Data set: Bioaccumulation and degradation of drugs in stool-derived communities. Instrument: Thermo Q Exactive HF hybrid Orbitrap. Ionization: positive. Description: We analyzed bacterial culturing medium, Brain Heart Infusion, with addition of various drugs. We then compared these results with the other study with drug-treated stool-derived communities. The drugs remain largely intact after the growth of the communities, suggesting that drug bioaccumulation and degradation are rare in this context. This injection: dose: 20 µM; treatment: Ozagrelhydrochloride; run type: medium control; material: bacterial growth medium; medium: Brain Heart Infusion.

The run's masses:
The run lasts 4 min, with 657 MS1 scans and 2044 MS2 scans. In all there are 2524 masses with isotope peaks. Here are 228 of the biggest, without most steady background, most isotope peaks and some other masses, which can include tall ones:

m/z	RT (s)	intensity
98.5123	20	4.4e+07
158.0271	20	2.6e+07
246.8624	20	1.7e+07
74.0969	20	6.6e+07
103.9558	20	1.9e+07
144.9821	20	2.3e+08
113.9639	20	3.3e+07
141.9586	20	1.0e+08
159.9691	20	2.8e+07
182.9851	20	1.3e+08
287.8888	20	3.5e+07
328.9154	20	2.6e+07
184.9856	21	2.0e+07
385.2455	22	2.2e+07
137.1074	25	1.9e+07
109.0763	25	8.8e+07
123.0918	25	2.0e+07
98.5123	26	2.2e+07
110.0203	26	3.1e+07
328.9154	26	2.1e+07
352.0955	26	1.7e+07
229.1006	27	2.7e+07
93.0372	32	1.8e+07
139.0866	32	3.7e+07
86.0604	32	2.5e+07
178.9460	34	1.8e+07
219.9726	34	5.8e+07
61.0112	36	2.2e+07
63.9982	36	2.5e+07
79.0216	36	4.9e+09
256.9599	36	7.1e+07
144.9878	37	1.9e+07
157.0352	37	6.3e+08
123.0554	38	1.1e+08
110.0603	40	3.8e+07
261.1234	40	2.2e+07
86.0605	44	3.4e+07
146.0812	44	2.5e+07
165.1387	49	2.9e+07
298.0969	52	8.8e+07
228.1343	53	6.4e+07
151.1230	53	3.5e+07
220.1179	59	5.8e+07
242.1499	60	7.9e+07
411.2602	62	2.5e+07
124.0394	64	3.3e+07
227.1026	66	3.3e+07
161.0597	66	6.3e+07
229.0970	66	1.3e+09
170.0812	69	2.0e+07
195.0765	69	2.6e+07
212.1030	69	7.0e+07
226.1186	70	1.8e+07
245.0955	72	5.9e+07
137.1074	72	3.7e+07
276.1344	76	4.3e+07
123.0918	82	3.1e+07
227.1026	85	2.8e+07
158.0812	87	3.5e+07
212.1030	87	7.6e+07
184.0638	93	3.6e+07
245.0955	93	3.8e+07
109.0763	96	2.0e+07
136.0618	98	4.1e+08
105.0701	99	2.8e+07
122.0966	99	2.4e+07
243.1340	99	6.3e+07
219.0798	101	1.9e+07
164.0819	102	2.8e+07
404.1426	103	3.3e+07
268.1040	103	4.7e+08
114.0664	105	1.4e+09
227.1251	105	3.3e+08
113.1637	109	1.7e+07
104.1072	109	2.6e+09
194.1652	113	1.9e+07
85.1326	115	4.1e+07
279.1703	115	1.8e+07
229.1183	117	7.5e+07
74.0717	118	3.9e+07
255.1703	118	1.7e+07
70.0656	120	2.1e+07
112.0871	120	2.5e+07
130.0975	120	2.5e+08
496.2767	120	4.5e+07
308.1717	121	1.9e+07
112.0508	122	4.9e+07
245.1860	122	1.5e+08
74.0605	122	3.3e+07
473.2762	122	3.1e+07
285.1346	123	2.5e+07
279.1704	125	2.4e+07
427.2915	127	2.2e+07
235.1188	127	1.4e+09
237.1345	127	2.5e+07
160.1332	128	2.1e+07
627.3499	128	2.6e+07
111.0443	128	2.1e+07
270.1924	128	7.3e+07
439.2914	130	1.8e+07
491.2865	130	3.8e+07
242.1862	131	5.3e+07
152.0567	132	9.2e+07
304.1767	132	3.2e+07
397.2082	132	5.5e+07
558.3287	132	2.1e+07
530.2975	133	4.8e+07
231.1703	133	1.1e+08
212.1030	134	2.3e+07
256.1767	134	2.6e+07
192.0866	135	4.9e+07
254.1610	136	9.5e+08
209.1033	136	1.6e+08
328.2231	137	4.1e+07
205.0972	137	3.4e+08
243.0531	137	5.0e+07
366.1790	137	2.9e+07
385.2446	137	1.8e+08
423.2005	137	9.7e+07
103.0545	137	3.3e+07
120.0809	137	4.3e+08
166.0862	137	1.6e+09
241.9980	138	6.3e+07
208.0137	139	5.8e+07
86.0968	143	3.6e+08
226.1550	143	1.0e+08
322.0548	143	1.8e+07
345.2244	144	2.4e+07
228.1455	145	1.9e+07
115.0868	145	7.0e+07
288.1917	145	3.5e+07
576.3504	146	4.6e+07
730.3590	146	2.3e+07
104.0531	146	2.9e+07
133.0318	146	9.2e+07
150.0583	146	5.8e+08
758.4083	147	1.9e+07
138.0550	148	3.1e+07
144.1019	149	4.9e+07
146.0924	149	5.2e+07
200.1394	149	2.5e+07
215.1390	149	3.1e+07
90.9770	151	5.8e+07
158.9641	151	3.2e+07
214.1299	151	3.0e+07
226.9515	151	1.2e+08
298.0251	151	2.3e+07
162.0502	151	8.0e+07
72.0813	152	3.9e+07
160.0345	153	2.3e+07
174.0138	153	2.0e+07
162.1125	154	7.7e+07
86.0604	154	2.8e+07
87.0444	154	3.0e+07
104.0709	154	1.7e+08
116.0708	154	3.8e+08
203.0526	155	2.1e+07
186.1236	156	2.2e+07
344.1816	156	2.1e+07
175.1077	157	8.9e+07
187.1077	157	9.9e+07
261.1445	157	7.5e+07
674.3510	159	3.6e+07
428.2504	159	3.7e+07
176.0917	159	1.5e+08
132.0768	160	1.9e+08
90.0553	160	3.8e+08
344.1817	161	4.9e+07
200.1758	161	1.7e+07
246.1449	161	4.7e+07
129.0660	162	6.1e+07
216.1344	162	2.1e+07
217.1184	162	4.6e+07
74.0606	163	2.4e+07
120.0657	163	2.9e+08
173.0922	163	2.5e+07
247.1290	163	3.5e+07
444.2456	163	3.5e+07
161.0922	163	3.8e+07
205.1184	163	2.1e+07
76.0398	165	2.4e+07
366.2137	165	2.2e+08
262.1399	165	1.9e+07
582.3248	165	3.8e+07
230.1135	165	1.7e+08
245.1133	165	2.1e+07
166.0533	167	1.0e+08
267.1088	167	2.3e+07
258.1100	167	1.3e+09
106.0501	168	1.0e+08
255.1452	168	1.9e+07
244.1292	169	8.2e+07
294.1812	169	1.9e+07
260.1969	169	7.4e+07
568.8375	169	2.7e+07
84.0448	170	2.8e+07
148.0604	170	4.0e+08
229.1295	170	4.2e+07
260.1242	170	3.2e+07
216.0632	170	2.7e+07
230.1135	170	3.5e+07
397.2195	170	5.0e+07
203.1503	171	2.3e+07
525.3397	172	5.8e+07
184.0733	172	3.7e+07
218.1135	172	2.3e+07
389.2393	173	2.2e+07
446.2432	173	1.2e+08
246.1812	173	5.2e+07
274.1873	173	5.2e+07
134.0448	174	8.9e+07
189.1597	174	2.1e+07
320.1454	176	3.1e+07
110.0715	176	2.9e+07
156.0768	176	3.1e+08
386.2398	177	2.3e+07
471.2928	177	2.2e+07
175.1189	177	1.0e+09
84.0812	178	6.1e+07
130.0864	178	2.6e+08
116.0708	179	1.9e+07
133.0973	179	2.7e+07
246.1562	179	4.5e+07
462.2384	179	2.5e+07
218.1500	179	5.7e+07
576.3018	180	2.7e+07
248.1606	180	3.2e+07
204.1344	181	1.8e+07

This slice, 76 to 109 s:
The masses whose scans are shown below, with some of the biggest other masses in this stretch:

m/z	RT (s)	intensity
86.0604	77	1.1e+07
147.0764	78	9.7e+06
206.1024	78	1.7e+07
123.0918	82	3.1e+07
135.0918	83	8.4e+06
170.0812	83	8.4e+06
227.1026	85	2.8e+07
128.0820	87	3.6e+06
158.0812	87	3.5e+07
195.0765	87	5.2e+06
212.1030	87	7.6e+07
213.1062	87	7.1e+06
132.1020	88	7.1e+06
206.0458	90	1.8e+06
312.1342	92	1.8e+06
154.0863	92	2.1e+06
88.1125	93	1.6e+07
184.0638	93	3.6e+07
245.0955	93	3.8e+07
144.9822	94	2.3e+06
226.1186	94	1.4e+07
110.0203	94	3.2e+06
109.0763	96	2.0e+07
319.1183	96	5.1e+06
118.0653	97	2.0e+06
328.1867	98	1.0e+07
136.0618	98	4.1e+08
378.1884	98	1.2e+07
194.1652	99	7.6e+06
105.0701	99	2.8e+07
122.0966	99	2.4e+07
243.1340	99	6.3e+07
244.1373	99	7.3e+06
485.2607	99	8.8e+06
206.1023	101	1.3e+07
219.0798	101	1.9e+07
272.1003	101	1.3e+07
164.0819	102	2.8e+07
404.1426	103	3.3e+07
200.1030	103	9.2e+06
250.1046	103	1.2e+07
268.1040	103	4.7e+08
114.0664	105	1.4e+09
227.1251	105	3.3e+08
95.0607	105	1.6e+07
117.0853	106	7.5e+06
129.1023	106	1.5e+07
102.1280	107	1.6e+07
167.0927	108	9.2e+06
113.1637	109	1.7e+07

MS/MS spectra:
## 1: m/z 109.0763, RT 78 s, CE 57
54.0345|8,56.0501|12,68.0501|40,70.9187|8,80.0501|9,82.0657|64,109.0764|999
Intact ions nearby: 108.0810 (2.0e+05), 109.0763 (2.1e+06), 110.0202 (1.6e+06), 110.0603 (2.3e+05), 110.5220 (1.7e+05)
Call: The ion is C6H9N2+.
Peaks: 54.0345 = C3H4N+ (loss of C3H5N) | 56.0501 = C3H6N+ (loss of C3H3N) | 68.0501 = C4H6N+ (loss of C2H3N) | 80.0501 = C5H6N+ (loss of CH3N) | 82.0657 = C5H8N+ (loss of HCN) | 109.0764 = C6H9N2+ precursor

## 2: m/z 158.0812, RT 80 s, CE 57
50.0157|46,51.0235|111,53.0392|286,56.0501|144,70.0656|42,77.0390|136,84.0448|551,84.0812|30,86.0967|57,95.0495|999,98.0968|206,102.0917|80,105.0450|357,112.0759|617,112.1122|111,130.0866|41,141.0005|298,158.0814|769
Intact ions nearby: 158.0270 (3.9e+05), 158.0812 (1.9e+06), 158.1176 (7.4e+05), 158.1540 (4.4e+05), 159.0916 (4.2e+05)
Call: The ion is C7H12NO3+.
Peaks: 51.0235 = C4H3+ | 53.0392 = C4H5+ | 56.0501 = C3H6N+ | 70.0656 = C4H8N+ (loss of C3H4O3) | 77.0390 = C6H5+ | 84.0448 = C4H6NO+ (loss of C3H6O2) | 86.0967 = C5H12N+ (loss of C2O3) | 95.0495 = C6H7O+ (loss of CH5NO2) | 102.0917 = C5H12NO+ (loss of C2O2) | 112.0759 = C6H10NO+ (loss of CH2O2) | 130.0866 = C6H12NO2+ (loss of CO) | 158.0814 = C7H12NO3+ precursor

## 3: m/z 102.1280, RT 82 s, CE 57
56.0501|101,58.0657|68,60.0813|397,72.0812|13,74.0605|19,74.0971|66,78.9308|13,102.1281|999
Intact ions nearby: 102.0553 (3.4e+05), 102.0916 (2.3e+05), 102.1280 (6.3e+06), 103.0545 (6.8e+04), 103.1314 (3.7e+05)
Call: The ion is C6H16N+.
Peaks: 58.0657 = C3H8N+ (loss of C3H8) | 60.0813 = C3H10N+ (loss of C3H6) | 74.0971 = C4H12N+ (loss of C2H4) | 102.1281 = C6H16N+ precursor

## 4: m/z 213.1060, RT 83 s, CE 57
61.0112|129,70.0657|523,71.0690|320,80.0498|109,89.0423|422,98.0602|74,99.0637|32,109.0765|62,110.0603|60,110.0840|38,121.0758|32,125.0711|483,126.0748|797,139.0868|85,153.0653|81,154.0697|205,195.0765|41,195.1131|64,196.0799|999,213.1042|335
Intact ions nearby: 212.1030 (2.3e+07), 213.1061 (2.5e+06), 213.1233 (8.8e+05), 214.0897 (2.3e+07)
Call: The ion is C9H14N3O3+. What was isolated is the M+1 isotope of that ion.

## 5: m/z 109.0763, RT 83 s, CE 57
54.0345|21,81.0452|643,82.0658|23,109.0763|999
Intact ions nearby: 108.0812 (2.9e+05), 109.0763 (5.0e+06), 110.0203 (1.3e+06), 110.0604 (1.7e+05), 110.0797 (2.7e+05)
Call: The ion is C6H9N2+.
Peaks: 81.0452 = C4H5N2+ (loss of C2H4) | 109.0763 = C6H9N2+ precursor

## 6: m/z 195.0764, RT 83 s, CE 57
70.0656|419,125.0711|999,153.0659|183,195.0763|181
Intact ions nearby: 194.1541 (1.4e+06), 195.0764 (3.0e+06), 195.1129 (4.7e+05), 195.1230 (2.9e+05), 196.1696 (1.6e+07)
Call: The ion is C9H11N2O3+.
Peaks: 70.0656 = C4H8N+ | 125.0711 = C6H9N2O+ (loss of C3H2O2) | 153.0659 = C7H9N2O2+ (loss of C2H2O) | 195.0763 = C9H11N2O3+ precursor

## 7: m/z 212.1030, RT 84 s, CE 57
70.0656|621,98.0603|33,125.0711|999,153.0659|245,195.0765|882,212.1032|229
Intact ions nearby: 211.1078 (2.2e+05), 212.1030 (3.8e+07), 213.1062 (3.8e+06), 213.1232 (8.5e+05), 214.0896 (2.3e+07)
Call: The ion is C9H14N3O3+. May be an in-source fragment.
Peaks: 70.0656 = C4H8N+ | 125.0711 = C6H9N2O+ (loss of C3H5NO2) | 153.0659 = C7H9N2O2+ (loss of C2H5NO) | 195.0765 = C9H11N2O3+ (loss of NH3) | 212.1032 = C9H14N3O3+ precursor

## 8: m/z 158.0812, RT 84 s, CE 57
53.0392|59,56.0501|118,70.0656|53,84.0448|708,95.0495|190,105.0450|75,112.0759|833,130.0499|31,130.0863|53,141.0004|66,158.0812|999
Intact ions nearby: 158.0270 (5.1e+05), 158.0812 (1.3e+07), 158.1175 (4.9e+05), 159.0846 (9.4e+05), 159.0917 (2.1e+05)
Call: The ion is C7H12NO3+.
Peaks: 53.0392 = C4H5+ | 56.0501 = C3H6N+ | 70.0656 = C4H8N+ (loss of C3H4O3) | 84.0448 = C4H6NO+ (loss of C3H6O2) | 95.0495 = C6H7O+ (loss of CH5NO2) | 112.0759 = C6H10NO+ (loss of CH2O2) | 130.0863 = C6H12NO2+ (loss of CO) | 158.0812 = C7H12NO3+ precursor

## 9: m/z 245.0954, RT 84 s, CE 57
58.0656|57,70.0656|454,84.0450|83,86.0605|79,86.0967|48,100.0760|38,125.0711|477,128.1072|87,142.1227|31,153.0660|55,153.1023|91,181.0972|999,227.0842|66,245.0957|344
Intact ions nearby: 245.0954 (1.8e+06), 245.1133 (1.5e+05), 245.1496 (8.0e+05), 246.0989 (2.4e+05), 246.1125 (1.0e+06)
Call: C10H17N2O3S+; most likely C10H16N2O3S as [M+H]+. No structure assigned.
Peaks: 58.0656 = C3H8N+ | 70.0656 = C4H8N+ | 84.0450 = C4H6NO+ | 86.0605 = C4H8NO+ | 86.0967 = C5H12N+ | 125.0711 = C6H9N2O+ | 128.1072 = C7H14NO+ | 153.0660 = C7H9N2O2+ (loss of C3H8OS) | 153.1023 = C8H13N2O+ (loss of C2H4O2S) | 181.0972 = C9H13N2O2+ (loss of CH4OS) | 245.0957 = C10H17N2O3S+ precursor
Possible structures for C10H16N2O3S [M+H]+ (probability): Cyclo(L-Pro-OMet), C[S+]([O-])CCC1NC(=O)C2CCCN2C1=O, p=0.49 | none of these, p=0.51

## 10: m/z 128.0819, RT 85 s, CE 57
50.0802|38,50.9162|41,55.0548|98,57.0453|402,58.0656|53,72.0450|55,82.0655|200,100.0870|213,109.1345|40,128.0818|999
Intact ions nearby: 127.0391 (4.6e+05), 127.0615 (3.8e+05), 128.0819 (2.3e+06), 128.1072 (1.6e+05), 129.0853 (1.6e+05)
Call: The ion is C5H10N3O+.
Peaks: 55.0548 = C4H7+ (loss of CH3N3O) | 57.0453 = C2H5N2+ (loss of C3H5NO) | 58.0656 = C3H8N+ (loss of C2H2N2O) | 72.0450 = C3H6NO+ (loss of C2H4N2) | 100.0870 = C4H10N3+ (loss of CO) | 128.0818 = C5H10N3O+ precursor
Possible structures for C5H9N3O [M+H]+ (probability): 2-imino-1,5-dimethylimidazolidin-4-one, CC1C(=O)NC(=N)N1C, p=0.08 | 2-imino-1,3-dimethylimidazolidin-4-one, CN1CC(=O)N(C)C1=N, p=0.06 | 5-methyl-2-methyliminoimidazolidin-4-one, CN=C1NC(=O)C(C)N1, p=0.05 | none of these, p=0.81

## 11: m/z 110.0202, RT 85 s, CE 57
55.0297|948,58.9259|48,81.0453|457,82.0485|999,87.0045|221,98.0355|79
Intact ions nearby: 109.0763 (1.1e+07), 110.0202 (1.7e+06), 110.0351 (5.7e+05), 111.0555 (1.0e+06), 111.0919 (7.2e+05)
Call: Reads as inorganic or metal-containing ion. This scan alone may not settle the call.

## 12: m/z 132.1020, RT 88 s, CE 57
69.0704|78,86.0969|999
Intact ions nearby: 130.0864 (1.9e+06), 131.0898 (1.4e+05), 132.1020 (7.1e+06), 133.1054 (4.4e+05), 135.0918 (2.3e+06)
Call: [M+H]+ of C6H13NO2; a weak lead is Isoleucine, CCC(C)C(N)C(=O)O or something close to it. Likely class: Carboxylic acids and derivatives.
Peaks: 69.0704 = C5H9+ (loss of CH5NO2) | 86.0969 = C5H12N+ (loss of CH2O2)
Possible structures for C6H13NO2 [M+H]+ (probability): Isoleucine, CCC(C)C(N)C(=O)O, p=0.26 | Leucine, CC(C)CC(N)C(=O)O, p=0.09 | Norleucine, CCCCC(N)C(=O)O, p=0.03 | none of these, p=0.62

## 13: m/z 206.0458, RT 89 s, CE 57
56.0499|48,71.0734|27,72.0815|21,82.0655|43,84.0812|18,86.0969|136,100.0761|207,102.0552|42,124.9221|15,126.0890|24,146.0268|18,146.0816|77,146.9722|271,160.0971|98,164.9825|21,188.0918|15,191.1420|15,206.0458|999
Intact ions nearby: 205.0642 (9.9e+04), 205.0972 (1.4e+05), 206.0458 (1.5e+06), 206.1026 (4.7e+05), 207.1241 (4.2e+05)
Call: [M+Na]+ of C5H13NO4S, probably choline sulfate, C[N+](C)(C)CCOS(=O)(=O)[O-].
Peaks: 56.0499 = C3H6N+ | 72.0815 = C4H10N+ | 82.0655 = C5H8N+ | 84.0812 = C5H10N+ | 86.0969 = C5H12N+ | 100.0761 = C5H10NO+ | 102.0552 = C4H8NO2+ | 126.0890 = C5H13NNaO+ (*OCC[N+](C)(C)C) | 146.0268 = C5H8NO2S+ | 146.9722 = C2H4NaO4S+ (loss of C3H9N) | 206.0458 = C5H13NNaO4S+ precursor
Possible structures for C5H13NO4S [M+Na]+ (probability): choline sulfate, C[N+](C)(C)CCOS(=O)(=O)[O-], p=0.72 | none of these, p=0.28

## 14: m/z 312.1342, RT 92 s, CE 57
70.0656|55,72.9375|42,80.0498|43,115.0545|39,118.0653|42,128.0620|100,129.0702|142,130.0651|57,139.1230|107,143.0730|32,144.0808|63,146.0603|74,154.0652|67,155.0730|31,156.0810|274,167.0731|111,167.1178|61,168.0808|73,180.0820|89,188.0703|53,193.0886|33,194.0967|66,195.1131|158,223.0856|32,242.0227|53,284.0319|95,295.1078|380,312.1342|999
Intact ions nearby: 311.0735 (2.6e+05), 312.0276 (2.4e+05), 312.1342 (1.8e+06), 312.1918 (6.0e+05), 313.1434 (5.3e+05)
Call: Ion formula probably C17H18N3O3+. The call may need more than this one scan.
Peaks: 70.0656 = C4H8N+ | 80.0498 = C5H6N+ | 115.0545 = C9H7+ | 118.0653 = C8H8N+ | 128.0620 = C10H8+• | 129.0702 = C10H9+ | 130.0651 = C9H8N+ | 144.0808 = C10H10N+ | 146.0603 = C9H8NO+ | 154.0652 = C11H8N+ | 156.0810 = C11H10N+ | 167.0731 = C12H9N+• | 168.0808 = C12H10N+ | 180.0820 = C13H10N+ | 188.0703 = C11H10NO2+ | 194.0967 = C14H12N+ | 295.1078 = C17H15N2O3+ (loss of NH3) | 312.1342 = C17H18N3O3+ precursor

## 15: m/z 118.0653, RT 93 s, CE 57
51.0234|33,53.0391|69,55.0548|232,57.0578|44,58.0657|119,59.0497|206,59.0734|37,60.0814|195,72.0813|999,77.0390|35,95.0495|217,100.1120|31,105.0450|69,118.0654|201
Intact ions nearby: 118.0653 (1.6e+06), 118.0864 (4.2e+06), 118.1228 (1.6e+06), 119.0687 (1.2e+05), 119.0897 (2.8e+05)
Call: The ion is C8H8N+. This scan alone may not settle the call. Some main peaks are unassigned, so the spectrum may be mixed. The spectrum may be mixed.

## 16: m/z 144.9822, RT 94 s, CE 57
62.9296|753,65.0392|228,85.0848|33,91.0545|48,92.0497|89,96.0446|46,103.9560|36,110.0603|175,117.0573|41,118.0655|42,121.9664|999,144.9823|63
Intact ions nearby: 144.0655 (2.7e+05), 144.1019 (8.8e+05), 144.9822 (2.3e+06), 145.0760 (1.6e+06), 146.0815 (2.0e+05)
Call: Reads as inorganic or metal-containing ion. This scan alone may not settle the call.

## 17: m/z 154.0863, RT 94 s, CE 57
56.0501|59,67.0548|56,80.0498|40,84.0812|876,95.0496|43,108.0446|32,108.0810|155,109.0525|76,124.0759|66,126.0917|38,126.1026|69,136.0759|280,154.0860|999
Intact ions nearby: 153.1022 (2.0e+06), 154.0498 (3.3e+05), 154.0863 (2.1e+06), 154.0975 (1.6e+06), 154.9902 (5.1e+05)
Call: C8H12NO2+; most likely C8H11NO2 as [M+H]+. No structure assigned. The spectrum may be mixed.
Peaks: 56.0501 = C3H6N+ (loss of C5H6O2) | 67.0548 = C5H7+ (loss of C3H5NO2) | 80.0498 = C5H6N+ (loss of C3H6O2) | 84.0812 = C5H10N+ (loss of C3H2O2) | 95.0496 = C6H7O+ (loss of C2H5NO) | 108.0810 = C7H10N+ (loss of CH2O2) | 124.0759 = C7H10NO+ (loss of CH2O) | 126.0917 = C7H12NO+ (loss of CO) | 136.0759 = C8H10NO+ (loss of H2O) | 154.0860 = C8H12NO2+ precursor

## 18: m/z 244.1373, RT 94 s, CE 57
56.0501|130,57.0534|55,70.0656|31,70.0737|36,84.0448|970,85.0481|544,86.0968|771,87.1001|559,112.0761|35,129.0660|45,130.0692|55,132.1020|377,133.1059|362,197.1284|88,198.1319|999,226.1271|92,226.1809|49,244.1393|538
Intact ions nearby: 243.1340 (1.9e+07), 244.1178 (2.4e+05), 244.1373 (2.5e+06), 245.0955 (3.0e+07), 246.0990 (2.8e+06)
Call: The ion is C11H19N2O4+. What was isolated is the M+1 isotope of that ion.

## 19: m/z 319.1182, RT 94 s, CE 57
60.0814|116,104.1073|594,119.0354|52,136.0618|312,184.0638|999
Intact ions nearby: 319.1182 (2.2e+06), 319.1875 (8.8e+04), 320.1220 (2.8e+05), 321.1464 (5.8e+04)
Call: By mass alone: 136.0618 C5H6N5+, 119.0354 C5H3N4+, 104.1073 C5H14NO+, 60.0814 C3H10N+. Commonly read as 136.0618 (protonated adenine), 104.1073 (choline), though other structures fit.

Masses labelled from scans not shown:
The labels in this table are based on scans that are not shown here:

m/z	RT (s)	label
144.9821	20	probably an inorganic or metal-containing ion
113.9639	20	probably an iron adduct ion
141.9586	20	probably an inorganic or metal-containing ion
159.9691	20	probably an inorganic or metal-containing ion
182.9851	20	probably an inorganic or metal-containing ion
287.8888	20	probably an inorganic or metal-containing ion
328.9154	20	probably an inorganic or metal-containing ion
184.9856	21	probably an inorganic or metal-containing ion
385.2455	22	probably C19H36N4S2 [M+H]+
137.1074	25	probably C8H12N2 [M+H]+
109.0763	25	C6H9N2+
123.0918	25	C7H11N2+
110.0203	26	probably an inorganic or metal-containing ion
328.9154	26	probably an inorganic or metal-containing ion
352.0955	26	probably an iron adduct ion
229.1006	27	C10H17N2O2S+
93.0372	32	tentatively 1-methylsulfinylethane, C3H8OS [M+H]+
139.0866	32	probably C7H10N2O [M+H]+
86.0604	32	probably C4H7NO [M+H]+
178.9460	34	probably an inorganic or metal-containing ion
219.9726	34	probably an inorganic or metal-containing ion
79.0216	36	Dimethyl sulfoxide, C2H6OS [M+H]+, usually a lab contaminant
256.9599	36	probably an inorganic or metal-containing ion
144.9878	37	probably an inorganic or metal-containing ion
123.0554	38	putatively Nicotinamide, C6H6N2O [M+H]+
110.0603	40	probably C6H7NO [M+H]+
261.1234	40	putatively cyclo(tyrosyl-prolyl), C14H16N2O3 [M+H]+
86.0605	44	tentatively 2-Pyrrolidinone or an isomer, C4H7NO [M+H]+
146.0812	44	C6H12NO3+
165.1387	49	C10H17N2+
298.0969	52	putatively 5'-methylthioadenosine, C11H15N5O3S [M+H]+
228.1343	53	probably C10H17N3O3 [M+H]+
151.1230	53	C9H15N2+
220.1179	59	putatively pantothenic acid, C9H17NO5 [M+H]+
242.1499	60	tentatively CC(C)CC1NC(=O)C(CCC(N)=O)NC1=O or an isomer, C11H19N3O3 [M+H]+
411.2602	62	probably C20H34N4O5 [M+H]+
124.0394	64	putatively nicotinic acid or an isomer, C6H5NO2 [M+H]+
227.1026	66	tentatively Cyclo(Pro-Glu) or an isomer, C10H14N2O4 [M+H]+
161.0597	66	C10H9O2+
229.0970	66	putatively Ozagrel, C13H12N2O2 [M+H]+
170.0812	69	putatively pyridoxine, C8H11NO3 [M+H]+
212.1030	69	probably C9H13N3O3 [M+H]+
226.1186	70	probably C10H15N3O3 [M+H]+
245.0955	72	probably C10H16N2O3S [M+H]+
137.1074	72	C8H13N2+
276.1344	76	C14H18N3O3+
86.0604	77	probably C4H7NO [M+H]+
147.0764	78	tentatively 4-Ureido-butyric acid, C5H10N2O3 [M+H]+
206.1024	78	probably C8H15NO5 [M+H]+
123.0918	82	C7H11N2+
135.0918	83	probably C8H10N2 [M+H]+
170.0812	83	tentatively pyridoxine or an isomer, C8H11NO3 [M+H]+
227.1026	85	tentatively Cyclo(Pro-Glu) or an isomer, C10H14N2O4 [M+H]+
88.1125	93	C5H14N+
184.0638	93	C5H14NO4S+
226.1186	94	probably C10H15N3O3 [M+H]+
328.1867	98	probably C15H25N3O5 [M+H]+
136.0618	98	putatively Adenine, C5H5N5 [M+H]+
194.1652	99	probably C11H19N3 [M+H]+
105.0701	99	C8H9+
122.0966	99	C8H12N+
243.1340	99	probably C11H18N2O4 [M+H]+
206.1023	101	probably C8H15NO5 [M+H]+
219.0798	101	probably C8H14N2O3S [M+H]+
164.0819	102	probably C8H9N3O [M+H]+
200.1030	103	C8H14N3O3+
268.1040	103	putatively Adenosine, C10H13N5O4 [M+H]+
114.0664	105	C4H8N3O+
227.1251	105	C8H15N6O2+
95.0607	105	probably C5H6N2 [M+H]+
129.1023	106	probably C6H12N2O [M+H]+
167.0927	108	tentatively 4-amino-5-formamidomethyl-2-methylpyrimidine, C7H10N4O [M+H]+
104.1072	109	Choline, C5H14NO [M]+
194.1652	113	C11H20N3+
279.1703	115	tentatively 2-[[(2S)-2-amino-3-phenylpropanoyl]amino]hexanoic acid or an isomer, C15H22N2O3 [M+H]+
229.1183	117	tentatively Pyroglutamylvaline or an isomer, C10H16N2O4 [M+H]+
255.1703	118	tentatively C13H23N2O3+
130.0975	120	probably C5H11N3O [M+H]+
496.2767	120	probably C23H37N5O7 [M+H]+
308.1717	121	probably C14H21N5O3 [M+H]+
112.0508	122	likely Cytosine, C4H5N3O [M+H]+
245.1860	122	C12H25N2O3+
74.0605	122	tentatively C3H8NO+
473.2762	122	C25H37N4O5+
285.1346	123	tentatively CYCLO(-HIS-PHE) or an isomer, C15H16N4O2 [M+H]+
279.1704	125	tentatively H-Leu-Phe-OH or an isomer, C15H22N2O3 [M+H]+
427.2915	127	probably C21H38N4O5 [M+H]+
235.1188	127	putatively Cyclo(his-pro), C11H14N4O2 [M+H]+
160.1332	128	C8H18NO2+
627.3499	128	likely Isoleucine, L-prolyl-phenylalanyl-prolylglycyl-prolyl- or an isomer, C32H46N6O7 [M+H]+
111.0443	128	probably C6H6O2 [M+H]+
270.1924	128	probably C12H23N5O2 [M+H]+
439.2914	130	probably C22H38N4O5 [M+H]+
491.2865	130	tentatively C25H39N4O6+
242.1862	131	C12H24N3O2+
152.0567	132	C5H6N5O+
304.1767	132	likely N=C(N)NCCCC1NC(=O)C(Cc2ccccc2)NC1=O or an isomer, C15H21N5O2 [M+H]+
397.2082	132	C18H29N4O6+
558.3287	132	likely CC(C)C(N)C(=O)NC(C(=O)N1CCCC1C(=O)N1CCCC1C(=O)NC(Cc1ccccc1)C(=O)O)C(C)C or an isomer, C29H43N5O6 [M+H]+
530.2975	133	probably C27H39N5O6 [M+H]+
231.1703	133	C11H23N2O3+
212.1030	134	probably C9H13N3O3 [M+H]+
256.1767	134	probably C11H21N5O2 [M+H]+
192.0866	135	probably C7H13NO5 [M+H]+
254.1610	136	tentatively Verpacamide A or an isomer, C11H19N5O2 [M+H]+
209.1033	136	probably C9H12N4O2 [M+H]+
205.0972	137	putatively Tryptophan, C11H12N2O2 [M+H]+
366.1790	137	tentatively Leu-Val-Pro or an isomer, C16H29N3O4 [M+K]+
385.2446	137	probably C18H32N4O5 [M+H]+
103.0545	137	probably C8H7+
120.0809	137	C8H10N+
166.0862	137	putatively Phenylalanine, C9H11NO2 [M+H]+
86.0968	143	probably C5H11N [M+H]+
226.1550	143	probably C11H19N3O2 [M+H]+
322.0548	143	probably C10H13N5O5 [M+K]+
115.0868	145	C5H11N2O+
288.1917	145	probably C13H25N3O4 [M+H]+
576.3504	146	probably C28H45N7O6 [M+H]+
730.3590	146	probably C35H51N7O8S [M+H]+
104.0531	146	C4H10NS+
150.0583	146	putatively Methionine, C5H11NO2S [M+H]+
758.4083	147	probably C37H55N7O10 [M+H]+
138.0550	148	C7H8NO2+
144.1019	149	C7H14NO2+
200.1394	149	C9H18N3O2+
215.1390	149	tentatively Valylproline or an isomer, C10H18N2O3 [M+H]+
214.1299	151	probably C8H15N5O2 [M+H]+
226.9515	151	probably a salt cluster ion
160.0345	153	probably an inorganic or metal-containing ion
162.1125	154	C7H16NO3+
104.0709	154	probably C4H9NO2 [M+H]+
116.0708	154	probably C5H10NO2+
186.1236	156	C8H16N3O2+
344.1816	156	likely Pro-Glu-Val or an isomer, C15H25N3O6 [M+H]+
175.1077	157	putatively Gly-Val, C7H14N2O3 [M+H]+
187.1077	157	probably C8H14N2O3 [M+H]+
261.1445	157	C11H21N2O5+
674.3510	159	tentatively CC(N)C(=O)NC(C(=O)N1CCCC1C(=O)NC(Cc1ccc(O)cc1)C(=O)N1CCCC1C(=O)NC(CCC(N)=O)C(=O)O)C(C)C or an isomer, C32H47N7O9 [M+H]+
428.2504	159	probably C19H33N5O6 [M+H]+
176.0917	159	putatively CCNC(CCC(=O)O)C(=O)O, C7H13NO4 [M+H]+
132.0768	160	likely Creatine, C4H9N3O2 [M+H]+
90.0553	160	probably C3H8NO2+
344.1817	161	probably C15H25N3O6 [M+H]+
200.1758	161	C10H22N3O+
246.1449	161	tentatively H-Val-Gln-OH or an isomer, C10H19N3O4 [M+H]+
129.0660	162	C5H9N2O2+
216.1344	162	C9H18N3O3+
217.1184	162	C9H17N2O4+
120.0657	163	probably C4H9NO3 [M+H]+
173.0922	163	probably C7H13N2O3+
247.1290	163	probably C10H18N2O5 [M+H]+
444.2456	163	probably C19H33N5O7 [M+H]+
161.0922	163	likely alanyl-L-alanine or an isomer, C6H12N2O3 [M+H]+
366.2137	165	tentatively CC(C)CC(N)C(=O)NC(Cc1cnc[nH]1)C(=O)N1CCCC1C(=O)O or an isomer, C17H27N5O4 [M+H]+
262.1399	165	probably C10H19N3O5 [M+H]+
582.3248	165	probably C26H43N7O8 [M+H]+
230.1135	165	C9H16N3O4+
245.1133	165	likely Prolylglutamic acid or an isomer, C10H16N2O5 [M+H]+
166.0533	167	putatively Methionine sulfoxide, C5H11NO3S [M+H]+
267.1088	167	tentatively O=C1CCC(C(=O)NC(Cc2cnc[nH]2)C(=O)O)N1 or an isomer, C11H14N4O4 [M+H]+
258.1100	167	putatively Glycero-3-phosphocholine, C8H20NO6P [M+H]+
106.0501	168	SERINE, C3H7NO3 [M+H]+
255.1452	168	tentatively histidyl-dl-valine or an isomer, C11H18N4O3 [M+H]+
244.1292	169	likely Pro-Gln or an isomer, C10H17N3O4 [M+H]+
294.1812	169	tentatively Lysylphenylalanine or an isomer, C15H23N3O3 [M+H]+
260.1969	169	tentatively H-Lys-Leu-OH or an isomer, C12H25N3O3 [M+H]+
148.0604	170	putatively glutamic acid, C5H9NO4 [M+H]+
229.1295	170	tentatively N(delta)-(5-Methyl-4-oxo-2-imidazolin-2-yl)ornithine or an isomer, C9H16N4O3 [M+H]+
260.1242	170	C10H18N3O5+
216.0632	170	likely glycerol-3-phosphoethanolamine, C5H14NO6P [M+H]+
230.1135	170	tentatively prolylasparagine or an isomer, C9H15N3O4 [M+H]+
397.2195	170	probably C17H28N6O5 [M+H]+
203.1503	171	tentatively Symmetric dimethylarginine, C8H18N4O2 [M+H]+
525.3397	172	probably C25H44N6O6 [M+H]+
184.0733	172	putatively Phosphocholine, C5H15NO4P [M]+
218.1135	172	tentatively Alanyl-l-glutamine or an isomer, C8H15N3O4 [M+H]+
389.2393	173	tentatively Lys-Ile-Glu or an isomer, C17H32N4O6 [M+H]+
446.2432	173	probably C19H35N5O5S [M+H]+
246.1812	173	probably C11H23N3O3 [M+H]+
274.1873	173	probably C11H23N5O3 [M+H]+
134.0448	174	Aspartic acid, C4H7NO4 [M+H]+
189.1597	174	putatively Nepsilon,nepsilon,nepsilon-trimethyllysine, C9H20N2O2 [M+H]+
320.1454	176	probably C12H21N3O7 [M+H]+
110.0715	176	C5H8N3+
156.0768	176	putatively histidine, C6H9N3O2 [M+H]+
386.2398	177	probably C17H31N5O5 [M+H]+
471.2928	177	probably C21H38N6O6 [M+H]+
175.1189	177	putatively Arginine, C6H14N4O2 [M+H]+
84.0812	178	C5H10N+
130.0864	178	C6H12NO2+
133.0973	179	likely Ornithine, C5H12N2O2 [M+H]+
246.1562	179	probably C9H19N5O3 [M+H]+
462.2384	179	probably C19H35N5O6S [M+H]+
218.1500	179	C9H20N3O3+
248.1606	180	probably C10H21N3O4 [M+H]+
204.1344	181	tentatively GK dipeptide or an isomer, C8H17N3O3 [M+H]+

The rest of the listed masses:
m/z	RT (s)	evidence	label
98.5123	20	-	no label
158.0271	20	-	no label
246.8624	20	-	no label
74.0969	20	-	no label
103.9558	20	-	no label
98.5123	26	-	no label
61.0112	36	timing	probably [M+H-H2O]+ of the molecule that gives 79.0216 (Dimethyl sulfoxide), usually a lab contaminant
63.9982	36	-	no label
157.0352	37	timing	probably [2M+H]+ of the molecule that gives 79.0216 (Dimethyl sulfoxide), usually a lab contaminant
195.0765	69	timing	probably [M+H-NH3]+ of the molecule that gives 212.1030 (C9H13N3O3)
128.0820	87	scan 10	C5H10N3O+
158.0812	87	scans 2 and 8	C7H12NO3+
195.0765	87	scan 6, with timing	C9H11N2O3+, probably an in-source fragment of the molecule that gives 212.1030 (C9H14N3O3+)
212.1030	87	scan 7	C9H14N3O3+
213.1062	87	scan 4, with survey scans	probably an isotope peak of 212.1030
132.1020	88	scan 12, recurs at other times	tentatively Isoleucine or an isomer, C6H13NO2 [M+H]+ (perhaps background, or a peak's tail)
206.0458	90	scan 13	likely choline sulfate, C5H13NO4S [M+Na]+
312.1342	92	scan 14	tentatively C17H18N3O3+
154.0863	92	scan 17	probably C8H11NO2 [M+H]+ (the spectrum may be mixed)
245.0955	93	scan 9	probably C10H16N2O3S [M+H]+
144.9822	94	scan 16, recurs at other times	probably an inorganic or metal-containing ion (perhaps background, or a peak's tail)
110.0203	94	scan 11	probably an inorganic or metal-containing ion
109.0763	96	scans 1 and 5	C6H9N2+
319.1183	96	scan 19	no label
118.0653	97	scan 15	probably C8H8N+ (the spectrum may be mixed)
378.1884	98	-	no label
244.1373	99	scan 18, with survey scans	probably an isotope peak of 243.1340
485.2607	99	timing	probably [2M+H]+ of the molecule that gives 243.1340 (C11H18N2O4)
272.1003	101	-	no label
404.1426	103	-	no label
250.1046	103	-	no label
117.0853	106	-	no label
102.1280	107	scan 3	C6H16N+
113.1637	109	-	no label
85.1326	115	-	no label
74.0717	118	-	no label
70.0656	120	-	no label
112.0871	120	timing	probably [M+H-H2O]+ of the molecule that gives 130.0975 (C5H11N3O)
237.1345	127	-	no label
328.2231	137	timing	probably [M+H]+ of the molecule that gives 366.1790 (tentatively Leu-Val-Pro or an isomer)
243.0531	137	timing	probably [M+K]+ of the molecule that gives 205.0972 (putatively Tryptophan)
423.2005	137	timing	probably [M+K]+ of the molecule that gives 385.2446 (C18H32N4O5)
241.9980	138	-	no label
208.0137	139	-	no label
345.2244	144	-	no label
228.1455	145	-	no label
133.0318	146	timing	probably [M+H-NH3]+ of the molecule that gives 150.0583 (putatively Methionine)
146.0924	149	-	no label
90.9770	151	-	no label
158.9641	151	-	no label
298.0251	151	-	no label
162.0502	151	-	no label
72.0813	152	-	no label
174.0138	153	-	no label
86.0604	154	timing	probably [M+H-H2O]+ of the molecule that gives 104.0709 (C4H9NO2)
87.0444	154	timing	probably [M+H-NH3]+ of the molecule that gives 104.0709 (C4H9NO2)
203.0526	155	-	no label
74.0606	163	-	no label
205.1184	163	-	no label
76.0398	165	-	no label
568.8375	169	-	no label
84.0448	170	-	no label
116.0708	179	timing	probably [M+H-NH3]+ of the molecule that gives 133.0973 (likely Ornithine)
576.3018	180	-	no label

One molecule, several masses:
- At 36 s, 3 masses probably come from one molecule, Dimethyl sulfoxide (C2H6OS), usually a lab contaminant: 79.0216 [M+H]+, 61.0112 [M+H-H2O]+ and 157.0352 [2M+H]+.
- At 69 s, 2 masses probably come from one molecule, C9H13N3O3: 212.1030 [M+H]+ and 195.0765 [M+H-NH3]+.
- At 99 s, 2 masses probably come from one molecule, C11H18N2O4: 243.1340 [M+H]+ and 485.2607 [2M+H]+.
- At 120 s, 2 masses probably come from one molecule, C5H11N3O: 130.0975 [M+H]+ and 112.0871 [M+H-H2O]+.
- At 137 s, 2 masses probably come from one molecule, putatively Tryptophan (C11H12N2O2): 205.0972 [M+H]+ and 243.0531 [M+K]+.
- At 137 s, 2 masses probably come from one molecule, tentatively Leu-Val-Pro or an isomer (C16H29N3O4): 366.1790 [M+K]+ and 328.2231 [M+H]+.
- At 137 s, 2 masses probably come from one molecule, C18H32N4O5: 385.2446 [M+H]+ and 423.2005 [M+K]+.
- At 146 s, 2 masses probably come from one molecule, putatively Methionine (C5H11NO2S): 150.0583 [M+H]+ and 133.0318 [M+H-NH3]+.
- At 154 s, 3 masses probably come from one molecule, C4H9NO2: 104.0709 [M+H]+, 86.0604 [M+H-H2O]+ and 87.0444 [M+H-NH3]+.
- At 179 s, 2 masses probably come from one molecule, likely Ornithine (C5H12N2O2): 133.0973 [M+H]+ and 116.0708 [M+H-NH3]+.